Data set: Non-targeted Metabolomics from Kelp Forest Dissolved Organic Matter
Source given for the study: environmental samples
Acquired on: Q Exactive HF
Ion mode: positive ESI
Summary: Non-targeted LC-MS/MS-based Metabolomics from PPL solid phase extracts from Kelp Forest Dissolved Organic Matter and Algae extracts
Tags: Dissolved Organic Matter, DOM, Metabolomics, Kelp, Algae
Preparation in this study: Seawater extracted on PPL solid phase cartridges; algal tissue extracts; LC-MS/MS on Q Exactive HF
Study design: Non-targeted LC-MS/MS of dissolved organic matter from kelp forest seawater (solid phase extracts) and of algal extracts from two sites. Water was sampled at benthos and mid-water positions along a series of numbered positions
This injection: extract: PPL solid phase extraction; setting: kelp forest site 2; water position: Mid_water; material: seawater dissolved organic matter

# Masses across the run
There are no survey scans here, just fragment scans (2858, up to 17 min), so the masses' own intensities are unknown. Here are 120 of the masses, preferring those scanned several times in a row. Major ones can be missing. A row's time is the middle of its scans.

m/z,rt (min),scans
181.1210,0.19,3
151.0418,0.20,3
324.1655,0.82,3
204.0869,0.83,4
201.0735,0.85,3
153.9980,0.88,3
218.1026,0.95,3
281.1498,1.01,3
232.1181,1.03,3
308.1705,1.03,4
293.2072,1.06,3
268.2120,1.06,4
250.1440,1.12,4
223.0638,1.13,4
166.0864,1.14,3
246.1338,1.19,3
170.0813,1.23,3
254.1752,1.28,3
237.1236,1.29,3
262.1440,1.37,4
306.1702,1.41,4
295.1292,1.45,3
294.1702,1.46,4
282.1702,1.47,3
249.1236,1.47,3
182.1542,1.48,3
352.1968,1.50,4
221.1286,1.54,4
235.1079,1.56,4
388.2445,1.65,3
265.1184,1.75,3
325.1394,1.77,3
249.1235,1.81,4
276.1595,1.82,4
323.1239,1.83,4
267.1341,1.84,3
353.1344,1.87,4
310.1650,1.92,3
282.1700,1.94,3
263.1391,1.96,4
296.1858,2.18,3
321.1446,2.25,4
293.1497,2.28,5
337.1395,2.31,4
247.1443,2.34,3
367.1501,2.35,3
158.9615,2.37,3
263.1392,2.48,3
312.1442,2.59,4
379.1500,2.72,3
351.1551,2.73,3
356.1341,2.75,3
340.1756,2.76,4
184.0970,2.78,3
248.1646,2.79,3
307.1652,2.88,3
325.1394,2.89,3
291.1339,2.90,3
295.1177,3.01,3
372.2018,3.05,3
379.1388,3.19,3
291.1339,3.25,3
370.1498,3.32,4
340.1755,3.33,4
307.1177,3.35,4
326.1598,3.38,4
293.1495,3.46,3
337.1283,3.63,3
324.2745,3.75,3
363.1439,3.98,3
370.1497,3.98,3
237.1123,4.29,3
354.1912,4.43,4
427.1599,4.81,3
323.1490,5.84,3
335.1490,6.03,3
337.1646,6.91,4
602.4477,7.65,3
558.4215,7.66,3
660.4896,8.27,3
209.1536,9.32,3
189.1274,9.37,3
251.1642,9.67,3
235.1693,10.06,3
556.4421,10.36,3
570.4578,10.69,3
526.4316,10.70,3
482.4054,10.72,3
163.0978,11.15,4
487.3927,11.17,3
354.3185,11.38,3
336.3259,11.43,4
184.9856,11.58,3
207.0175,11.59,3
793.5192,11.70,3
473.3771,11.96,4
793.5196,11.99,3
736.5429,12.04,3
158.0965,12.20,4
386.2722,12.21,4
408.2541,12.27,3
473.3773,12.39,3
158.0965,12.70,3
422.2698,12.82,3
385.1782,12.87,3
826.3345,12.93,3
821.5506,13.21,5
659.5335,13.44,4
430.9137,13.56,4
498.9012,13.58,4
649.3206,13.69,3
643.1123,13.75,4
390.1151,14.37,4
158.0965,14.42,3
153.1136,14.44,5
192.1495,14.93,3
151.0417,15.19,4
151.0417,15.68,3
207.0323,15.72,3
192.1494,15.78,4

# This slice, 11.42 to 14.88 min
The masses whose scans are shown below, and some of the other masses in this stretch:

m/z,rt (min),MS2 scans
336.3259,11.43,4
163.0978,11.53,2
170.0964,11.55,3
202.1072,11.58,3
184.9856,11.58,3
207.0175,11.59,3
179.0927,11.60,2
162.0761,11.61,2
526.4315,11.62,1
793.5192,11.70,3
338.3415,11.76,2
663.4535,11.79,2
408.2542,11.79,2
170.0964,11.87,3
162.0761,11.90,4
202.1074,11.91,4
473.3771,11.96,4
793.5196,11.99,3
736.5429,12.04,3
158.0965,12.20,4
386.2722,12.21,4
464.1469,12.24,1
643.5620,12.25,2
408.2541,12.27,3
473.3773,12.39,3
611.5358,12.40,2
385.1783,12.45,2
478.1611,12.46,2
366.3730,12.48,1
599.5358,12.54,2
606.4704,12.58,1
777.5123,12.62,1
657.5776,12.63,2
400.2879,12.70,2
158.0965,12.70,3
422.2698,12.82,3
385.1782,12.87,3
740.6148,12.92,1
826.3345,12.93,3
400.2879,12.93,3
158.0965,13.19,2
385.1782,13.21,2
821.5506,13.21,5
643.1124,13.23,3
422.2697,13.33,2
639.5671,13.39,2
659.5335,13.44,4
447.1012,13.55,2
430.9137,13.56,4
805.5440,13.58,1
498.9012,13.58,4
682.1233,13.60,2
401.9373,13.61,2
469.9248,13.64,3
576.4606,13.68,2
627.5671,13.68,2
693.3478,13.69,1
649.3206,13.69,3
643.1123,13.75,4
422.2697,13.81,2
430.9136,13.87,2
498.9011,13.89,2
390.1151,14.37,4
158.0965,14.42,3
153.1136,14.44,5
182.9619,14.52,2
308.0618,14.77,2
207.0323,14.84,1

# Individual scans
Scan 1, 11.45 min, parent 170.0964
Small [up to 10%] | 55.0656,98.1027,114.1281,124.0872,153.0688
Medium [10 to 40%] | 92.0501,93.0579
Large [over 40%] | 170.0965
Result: Ion formula C12H12N+; adduct and structure open. Class: Benzene and substituted derivatives.
Peaks:
  m/z 92.0501 C6H6N+ (loss of C6H6)
  m/z 93.0579 C6H7N+•
  m/z 170.0965 precursor

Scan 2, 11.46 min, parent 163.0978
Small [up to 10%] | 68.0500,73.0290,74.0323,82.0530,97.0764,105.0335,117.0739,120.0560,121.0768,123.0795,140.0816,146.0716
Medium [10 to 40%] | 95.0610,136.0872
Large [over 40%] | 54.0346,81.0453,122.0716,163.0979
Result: Ion formula C8H11N4+; adduct and structure open.
Peaks:
  m/z 54.0346 C3H4N+ (loss of C5H7N3)
  m/z 81.0453 C4H5N2+ (loss of C4H6N2)
  m/z 95.0610 C5H7N2+ (loss of C3H4N2)
  m/z 121.0768 C7H9N2+ (loss of CH2N2)
  m/z 122.0716 C6H8N3+ (loss of C2H3N)
  m/z 136.0872 C7H10N3+ (loss of HCN)
  m/z 163.0979 precursor

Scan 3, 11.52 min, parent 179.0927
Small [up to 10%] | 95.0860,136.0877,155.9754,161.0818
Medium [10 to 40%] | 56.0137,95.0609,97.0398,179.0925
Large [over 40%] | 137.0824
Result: Tentative composition C8H11N4O+.
Peaks:
  m/z 56.0137 C2H2NO+ (loss of C6H9N3)
  m/z 95.0609 C5H7N2+ (loss of C3H4N2O)
  m/z 97.0398 C4H5N2O+ (loss of C4H6N2)
  m/z 136.0877 C7H10N3+ (loss of HNCO)
  m/z 137.0824 C6H9N4+ (loss of C2H2O)
  m/z 161.0818 C8H9N4+ (loss of H2O)
  m/z 179.0925 precursor

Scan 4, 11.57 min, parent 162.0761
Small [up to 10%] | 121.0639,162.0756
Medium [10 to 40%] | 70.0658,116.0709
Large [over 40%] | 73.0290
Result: Ion formula C6H12NO4+; adduct and structure open.
Peaks:
  m/z 70.0658 C4H8N+ (loss of C2H4O4)
  m/z 73.0290 C3H5O2+ (loss of C3H7NO2)
  m/z 116.0709 C5H10NO2+ (loss of CH2O2)
  m/z 162.0756 precursor

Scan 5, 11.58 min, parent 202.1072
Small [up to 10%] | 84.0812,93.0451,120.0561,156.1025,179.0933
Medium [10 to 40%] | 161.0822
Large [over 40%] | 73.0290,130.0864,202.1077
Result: Ion formula C9H16NO4+; adduct and structure open. Class: Carboxylic acids and derivatives.
Peaks:
  m/z 73.0290 C3H5O2+ (loss of C6H11NO2)
  m/z 130.0864 C6H12NO2+ (loss of C3H4O2)
  m/z 161.0822 C7H13O4+ (loss of C2H3N)
  m/z 202.1077 precursor

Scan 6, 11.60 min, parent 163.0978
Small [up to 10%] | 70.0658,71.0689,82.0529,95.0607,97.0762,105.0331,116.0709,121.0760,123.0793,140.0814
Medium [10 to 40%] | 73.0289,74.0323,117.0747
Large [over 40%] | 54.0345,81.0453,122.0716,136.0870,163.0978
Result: Ion formula C8H11N4+; adduct and structure open.
Peaks:
  m/z 54.0345 C3H4N+ (loss of C5H7N3)
  m/z 70.0658 C4H8N+ (loss of C4H3N3)
  m/z 81.0453 C4H5N2+ (loss of C4H6N2)
  m/z 95.0607 C5H7N2+ (loss of C3H4N2)
  m/z 122.0716 C6H8N3+ (loss of C2H3N)
  m/z 136.0870 C7H10N3+ (loss of HCN)
  m/z 163.0978 precursor

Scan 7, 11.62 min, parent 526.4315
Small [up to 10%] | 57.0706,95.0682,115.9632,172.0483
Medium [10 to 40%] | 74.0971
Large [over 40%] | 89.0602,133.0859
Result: Tentative composition C27H60NO8+. Class: Organooxygen compounds.
Peaks:
  m/z 57.0706 C4H9+

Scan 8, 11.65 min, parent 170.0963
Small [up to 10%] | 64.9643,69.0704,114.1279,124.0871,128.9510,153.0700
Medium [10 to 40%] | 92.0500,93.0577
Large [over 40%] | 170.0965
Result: Ion formula C12H12N+; adduct and structure open. Class: Benzene and substituted derivatives.
Peaks:
  m/z 92.0500 C6H6N+ (loss of C6H6)
  m/z 93.0577 C6H7N+•
  m/z 153.0700 C12H9+ (loss of NH3)
  m/z 170.0965 precursor

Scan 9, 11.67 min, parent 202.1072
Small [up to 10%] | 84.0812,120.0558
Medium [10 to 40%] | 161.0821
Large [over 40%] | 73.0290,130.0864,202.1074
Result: Ion formula C9H16NO4+; adduct and structure open. Class: Carboxylic acids and derivatives.
Peaks:
  m/z 73.0290 C3H5O2+ (loss of C6H11NO2)
  m/z 130.0864 C6H12NO2+ (loss of C3H4O2)
  m/z 161.0821 C7H13O4+ (loss of C2H3N)
  m/z 202.1074 precursor

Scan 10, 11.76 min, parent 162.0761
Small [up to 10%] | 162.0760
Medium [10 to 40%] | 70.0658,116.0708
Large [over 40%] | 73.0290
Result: Ion formula C6H12NO4+; adduct and structure open.
Peaks:
  m/z 70.0658 C4H8N+ (loss of C2H4O4)
  m/z 73.0290 C3H5O2+ (loss of C3H7NO2)
  m/z 116.0708 C5H10NO2+ (loss of CH2O2)
  m/z 162.0760 precursor

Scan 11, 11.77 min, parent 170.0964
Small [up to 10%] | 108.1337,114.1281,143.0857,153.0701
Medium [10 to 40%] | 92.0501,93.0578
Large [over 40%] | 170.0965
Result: Ion formula C12H12N+; adduct and structure open. Class: Benzene and substituted derivatives.
Peaks:
  m/z 92.0501 C6H6N+ (loss of C6H6)
  m/z 93.0578 C6H7N+•
  m/z 143.0857 C11H11+ (loss of HCN)
  m/z 153.0701 C12H9+ (loss of NH3)
  m/z 170.0965 precursor

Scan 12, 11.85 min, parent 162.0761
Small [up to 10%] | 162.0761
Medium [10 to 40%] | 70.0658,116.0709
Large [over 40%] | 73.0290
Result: Ion formula C6H12NO4+; adduct and structure open.
Peaks:
  m/z 70.0658 C4H8N+ (loss of C2H4O4)
  m/z 73.0290 C3H5O2+ (loss of C3H7NO2)
  m/z 116.0709 C5H10NO2+ (loss of CH2O2)
  m/z 162.0761 precursor

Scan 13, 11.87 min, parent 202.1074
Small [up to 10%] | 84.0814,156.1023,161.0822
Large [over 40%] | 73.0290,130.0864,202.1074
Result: Ion formula C9H16NO4+; adduct and structure open. Class: Carboxylic acids and derivatives.
Peaks:
  m/z 73.0290 C3H5O2+ (loss of C6H11NO2)
  m/z 130.0864 C6H12NO2+ (loss of C3H4O2)
  m/z 161.0822 C7H13O4+ (loss of C2H3N)
  m/z 202.1074 precursor

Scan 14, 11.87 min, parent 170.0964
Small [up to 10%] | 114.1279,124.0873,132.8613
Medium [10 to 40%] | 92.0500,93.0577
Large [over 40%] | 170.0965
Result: Ion formula C12H12N+; adduct and structure open. Class: Benzene and substituted derivatives.
Peaks:
  m/z 92.0500 C6H6N+ (loss of C6H6)
  m/z 93.0577 C6H7N+•
  m/z 170.0965 precursor

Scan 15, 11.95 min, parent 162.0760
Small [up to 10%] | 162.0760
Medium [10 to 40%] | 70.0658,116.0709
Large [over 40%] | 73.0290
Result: Ion formula C6H12NO4+; adduct and structure open.
Peaks:
  m/z 70.0658 C4H8N+ (loss of C2H4O4)
  m/z 73.0290 C3H5O2+ (loss of C3H7NO2)
  m/z 116.0709 C5H10NO2+ (loss of CH2O2)
  m/z 162.0760 precursor

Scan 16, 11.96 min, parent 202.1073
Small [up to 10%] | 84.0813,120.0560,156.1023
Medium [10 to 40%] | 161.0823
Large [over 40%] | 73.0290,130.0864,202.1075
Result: Ion formula C9H16NO4+; adduct and structure open. Class: Carboxylic acids and derivatives.
Peaks:
  m/z 73.0290 C3H5O2+ (loss of C6H11NO2)
  m/z 130.0864 C6H12NO2+ (loss of C3H4O2)
  m/z 161.0823 C7H13O4+ (loss of C2H3N)
  m/z 202.1075 precursor

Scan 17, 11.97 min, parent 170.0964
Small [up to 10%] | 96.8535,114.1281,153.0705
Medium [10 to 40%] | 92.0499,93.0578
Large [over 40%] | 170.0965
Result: Ion formula C12H12N+; adduct and structure open. Class: Benzene and substituted derivatives.
Peaks:
  m/z 92.0499 C6H6N+ (loss of C6H6)
  m/z 93.0578 C6H7N+•
  m/z 153.0705 C12H9+ (loss of NH3)
  m/z 170.0965 precursor

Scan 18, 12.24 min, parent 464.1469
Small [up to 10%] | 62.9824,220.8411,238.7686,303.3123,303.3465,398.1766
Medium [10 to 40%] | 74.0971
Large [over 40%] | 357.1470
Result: Fragments with one fitting formula: 74.0971 C4H12N+. Candidate ion formulas, none certain: C22H27NO8P+ 0.22. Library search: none.

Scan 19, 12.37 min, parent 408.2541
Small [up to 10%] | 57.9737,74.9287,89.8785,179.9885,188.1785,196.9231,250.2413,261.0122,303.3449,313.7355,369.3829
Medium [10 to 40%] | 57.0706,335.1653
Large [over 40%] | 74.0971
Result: Fragments with one fitting formula: 74.0971 C4H12N+. Candidate ion formulas, none certain: C26H34NO3+ 0.13. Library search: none.

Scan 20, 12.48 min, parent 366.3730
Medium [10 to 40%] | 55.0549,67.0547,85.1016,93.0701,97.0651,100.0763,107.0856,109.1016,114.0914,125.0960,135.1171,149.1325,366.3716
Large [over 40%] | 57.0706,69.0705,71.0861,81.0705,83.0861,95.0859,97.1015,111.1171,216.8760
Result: Ion C24H48NO+, likely [M+H]+ of C24H47NO; structure open. Class: Fatty Acyls.
Peaks:
  m/z 55.0549 C4H7+
  m/z 57.0706 C4H9+
  m/z 67.0547 C5H7+
  m/z 69.0705 C5H9+
  m/z 71.0861 C5H11+
  m/z 81.0705 C6H9+
  m/z 83.0861 C6H11+
  m/z 85.1016 C6H13+
  m/z 93.0701 C7H9+
  m/z 95.0859 C7H11+
  m/z 97.0651 C6H9O+
  m/z 97.1015 C7H13+
  m/z 100.0763 C5H10NO+
  m/z 107.0856 C8H11+
  m/z 109.1016 C8H13+
  m/z 111.1171 C8H15+
  m/z 114.0914 C6H12NO+
  m/z 125.0960 C8H13O+
  m/z 135.1171 C10H15+
  m/z 149.1325 C11H17+
  m/z 366.3716 precursor

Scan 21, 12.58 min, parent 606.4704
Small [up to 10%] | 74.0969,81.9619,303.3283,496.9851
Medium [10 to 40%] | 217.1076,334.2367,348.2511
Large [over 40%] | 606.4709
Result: Fragments with one fitting formula: 74.0969 C4H12N+. Candidate ion formulas, none certain: C34H65NNaO6+ 0.11. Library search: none.

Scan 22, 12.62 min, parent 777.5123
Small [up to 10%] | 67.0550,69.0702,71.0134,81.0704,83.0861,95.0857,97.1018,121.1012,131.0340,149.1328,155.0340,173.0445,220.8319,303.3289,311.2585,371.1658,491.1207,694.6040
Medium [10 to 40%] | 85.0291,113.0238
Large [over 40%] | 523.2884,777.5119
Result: Fragments with one fitting formula: 149.1328 C11H17+, 131.0340 C5H7O4+, 121.1012 C9H13+, 113.0238 C5H5O3+, 97.1018 C7H13+, 95.0857 C7H11+, 85.0291 C4H5O2+, 83.0861 C6H11+, 81.0704 C6H9+, 71.0134 C3H3O2+, 69.0702 C5H9+. No confident formula. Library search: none.

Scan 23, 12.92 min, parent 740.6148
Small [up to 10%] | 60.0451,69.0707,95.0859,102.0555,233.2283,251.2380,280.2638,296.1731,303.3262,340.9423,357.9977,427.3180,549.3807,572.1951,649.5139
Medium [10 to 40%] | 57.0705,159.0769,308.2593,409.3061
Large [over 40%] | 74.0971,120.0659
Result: Fragments with one fitting formula: 159.0769 C6H11N2O3+, 120.0659 C4H10NO3+, 102.0555 C4H8NO2+, 74.0971 C4H12N+, 57.0705 C4H9+. Candidate ion formulas, none certain: C42H82N3O7+ 0.17. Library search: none.

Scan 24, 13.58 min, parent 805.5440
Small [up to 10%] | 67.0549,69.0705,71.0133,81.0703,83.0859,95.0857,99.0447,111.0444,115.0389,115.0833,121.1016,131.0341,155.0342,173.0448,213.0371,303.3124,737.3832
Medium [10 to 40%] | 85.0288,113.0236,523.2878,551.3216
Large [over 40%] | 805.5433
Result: Fragments with one fitting formula: 173.0448 C7H9O5+, 155.0342 C7H7O4+, 131.0341 C5H7O4+, 121.1016 C9H13+, 115.0389 C5H7O3+, 113.0236 C5H5O3+, 111.0444 C6H7O2+, 99.0447 C5H7O2+, 95.0857 C7H11+, 85.0288 C4H5O2+, 83.0859 C6H11+, 81.0703 C6H9+, 71.0133 C3H3O2+, 69.0705 C5H9+. No confident formula. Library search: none.

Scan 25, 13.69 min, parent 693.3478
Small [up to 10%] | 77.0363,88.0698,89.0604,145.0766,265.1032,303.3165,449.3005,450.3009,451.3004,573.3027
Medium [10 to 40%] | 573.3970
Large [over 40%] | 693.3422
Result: Fragments with one fitting formula: 145.0766 C9H9N2+, 89.0604 C4H9O2+. No confident formula. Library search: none.

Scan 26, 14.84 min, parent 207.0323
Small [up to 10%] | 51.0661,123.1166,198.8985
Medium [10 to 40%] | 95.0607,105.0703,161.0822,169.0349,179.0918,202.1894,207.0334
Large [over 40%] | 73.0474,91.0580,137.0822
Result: Likely metal adduct ion. A better scan would help confirm this.

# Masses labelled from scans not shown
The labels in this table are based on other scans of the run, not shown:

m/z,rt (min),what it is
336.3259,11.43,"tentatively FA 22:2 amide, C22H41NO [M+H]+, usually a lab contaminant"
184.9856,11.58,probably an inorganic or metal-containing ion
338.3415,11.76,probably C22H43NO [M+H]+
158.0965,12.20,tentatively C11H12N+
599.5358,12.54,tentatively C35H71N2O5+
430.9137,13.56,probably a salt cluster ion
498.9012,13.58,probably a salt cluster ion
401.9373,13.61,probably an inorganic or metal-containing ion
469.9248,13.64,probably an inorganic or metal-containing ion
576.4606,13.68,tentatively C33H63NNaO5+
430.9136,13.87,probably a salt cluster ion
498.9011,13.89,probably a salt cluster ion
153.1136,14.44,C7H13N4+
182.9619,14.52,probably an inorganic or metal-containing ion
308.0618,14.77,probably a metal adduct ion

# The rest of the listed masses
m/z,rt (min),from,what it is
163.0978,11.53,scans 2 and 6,C8H11N4+
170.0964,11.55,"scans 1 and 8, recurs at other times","C12H12N+ (perhaps background, or a peak's tail)"
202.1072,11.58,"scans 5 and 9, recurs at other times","C9H16NO4+ (perhaps background, or a peak's tail)"
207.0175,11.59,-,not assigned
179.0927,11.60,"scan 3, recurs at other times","tentatively C8H11N4O+ (perhaps background, or a peak's tail)"
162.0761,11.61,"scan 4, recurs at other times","C6H12NO4+ (perhaps background, or a peak's tail)"
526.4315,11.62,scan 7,tentatively C27H60NO8+
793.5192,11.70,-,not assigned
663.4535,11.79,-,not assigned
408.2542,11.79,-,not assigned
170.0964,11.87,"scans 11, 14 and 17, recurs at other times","C12H12N+ (perhaps background, or a peak's tail)"
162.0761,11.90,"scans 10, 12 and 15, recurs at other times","C6H12NO4+ (perhaps background, or a peak's tail)"
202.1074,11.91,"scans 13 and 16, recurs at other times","C9H16NO4+ (perhaps background, or a peak's tail)"
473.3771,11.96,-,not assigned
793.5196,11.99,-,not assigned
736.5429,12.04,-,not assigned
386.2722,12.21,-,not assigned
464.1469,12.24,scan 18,not assigned
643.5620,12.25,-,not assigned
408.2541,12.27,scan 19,not assigned
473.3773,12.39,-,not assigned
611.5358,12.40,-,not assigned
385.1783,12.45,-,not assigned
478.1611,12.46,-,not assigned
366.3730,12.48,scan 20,probably C24H47NO [M+H]+
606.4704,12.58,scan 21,not assigned
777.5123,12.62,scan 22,not assigned
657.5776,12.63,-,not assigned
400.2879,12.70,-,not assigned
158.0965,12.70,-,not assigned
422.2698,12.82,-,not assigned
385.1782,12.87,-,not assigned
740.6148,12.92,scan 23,not assigned
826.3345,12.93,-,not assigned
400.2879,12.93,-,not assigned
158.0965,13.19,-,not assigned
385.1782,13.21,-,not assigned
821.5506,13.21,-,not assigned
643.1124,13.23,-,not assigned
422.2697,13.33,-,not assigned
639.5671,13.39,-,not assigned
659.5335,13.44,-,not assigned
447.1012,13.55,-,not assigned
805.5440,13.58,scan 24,not assigned
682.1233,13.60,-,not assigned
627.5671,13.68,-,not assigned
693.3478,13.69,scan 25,not assigned
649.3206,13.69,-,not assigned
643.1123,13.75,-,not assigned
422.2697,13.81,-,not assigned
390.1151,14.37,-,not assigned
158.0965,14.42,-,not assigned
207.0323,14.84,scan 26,probably a metal adduct ion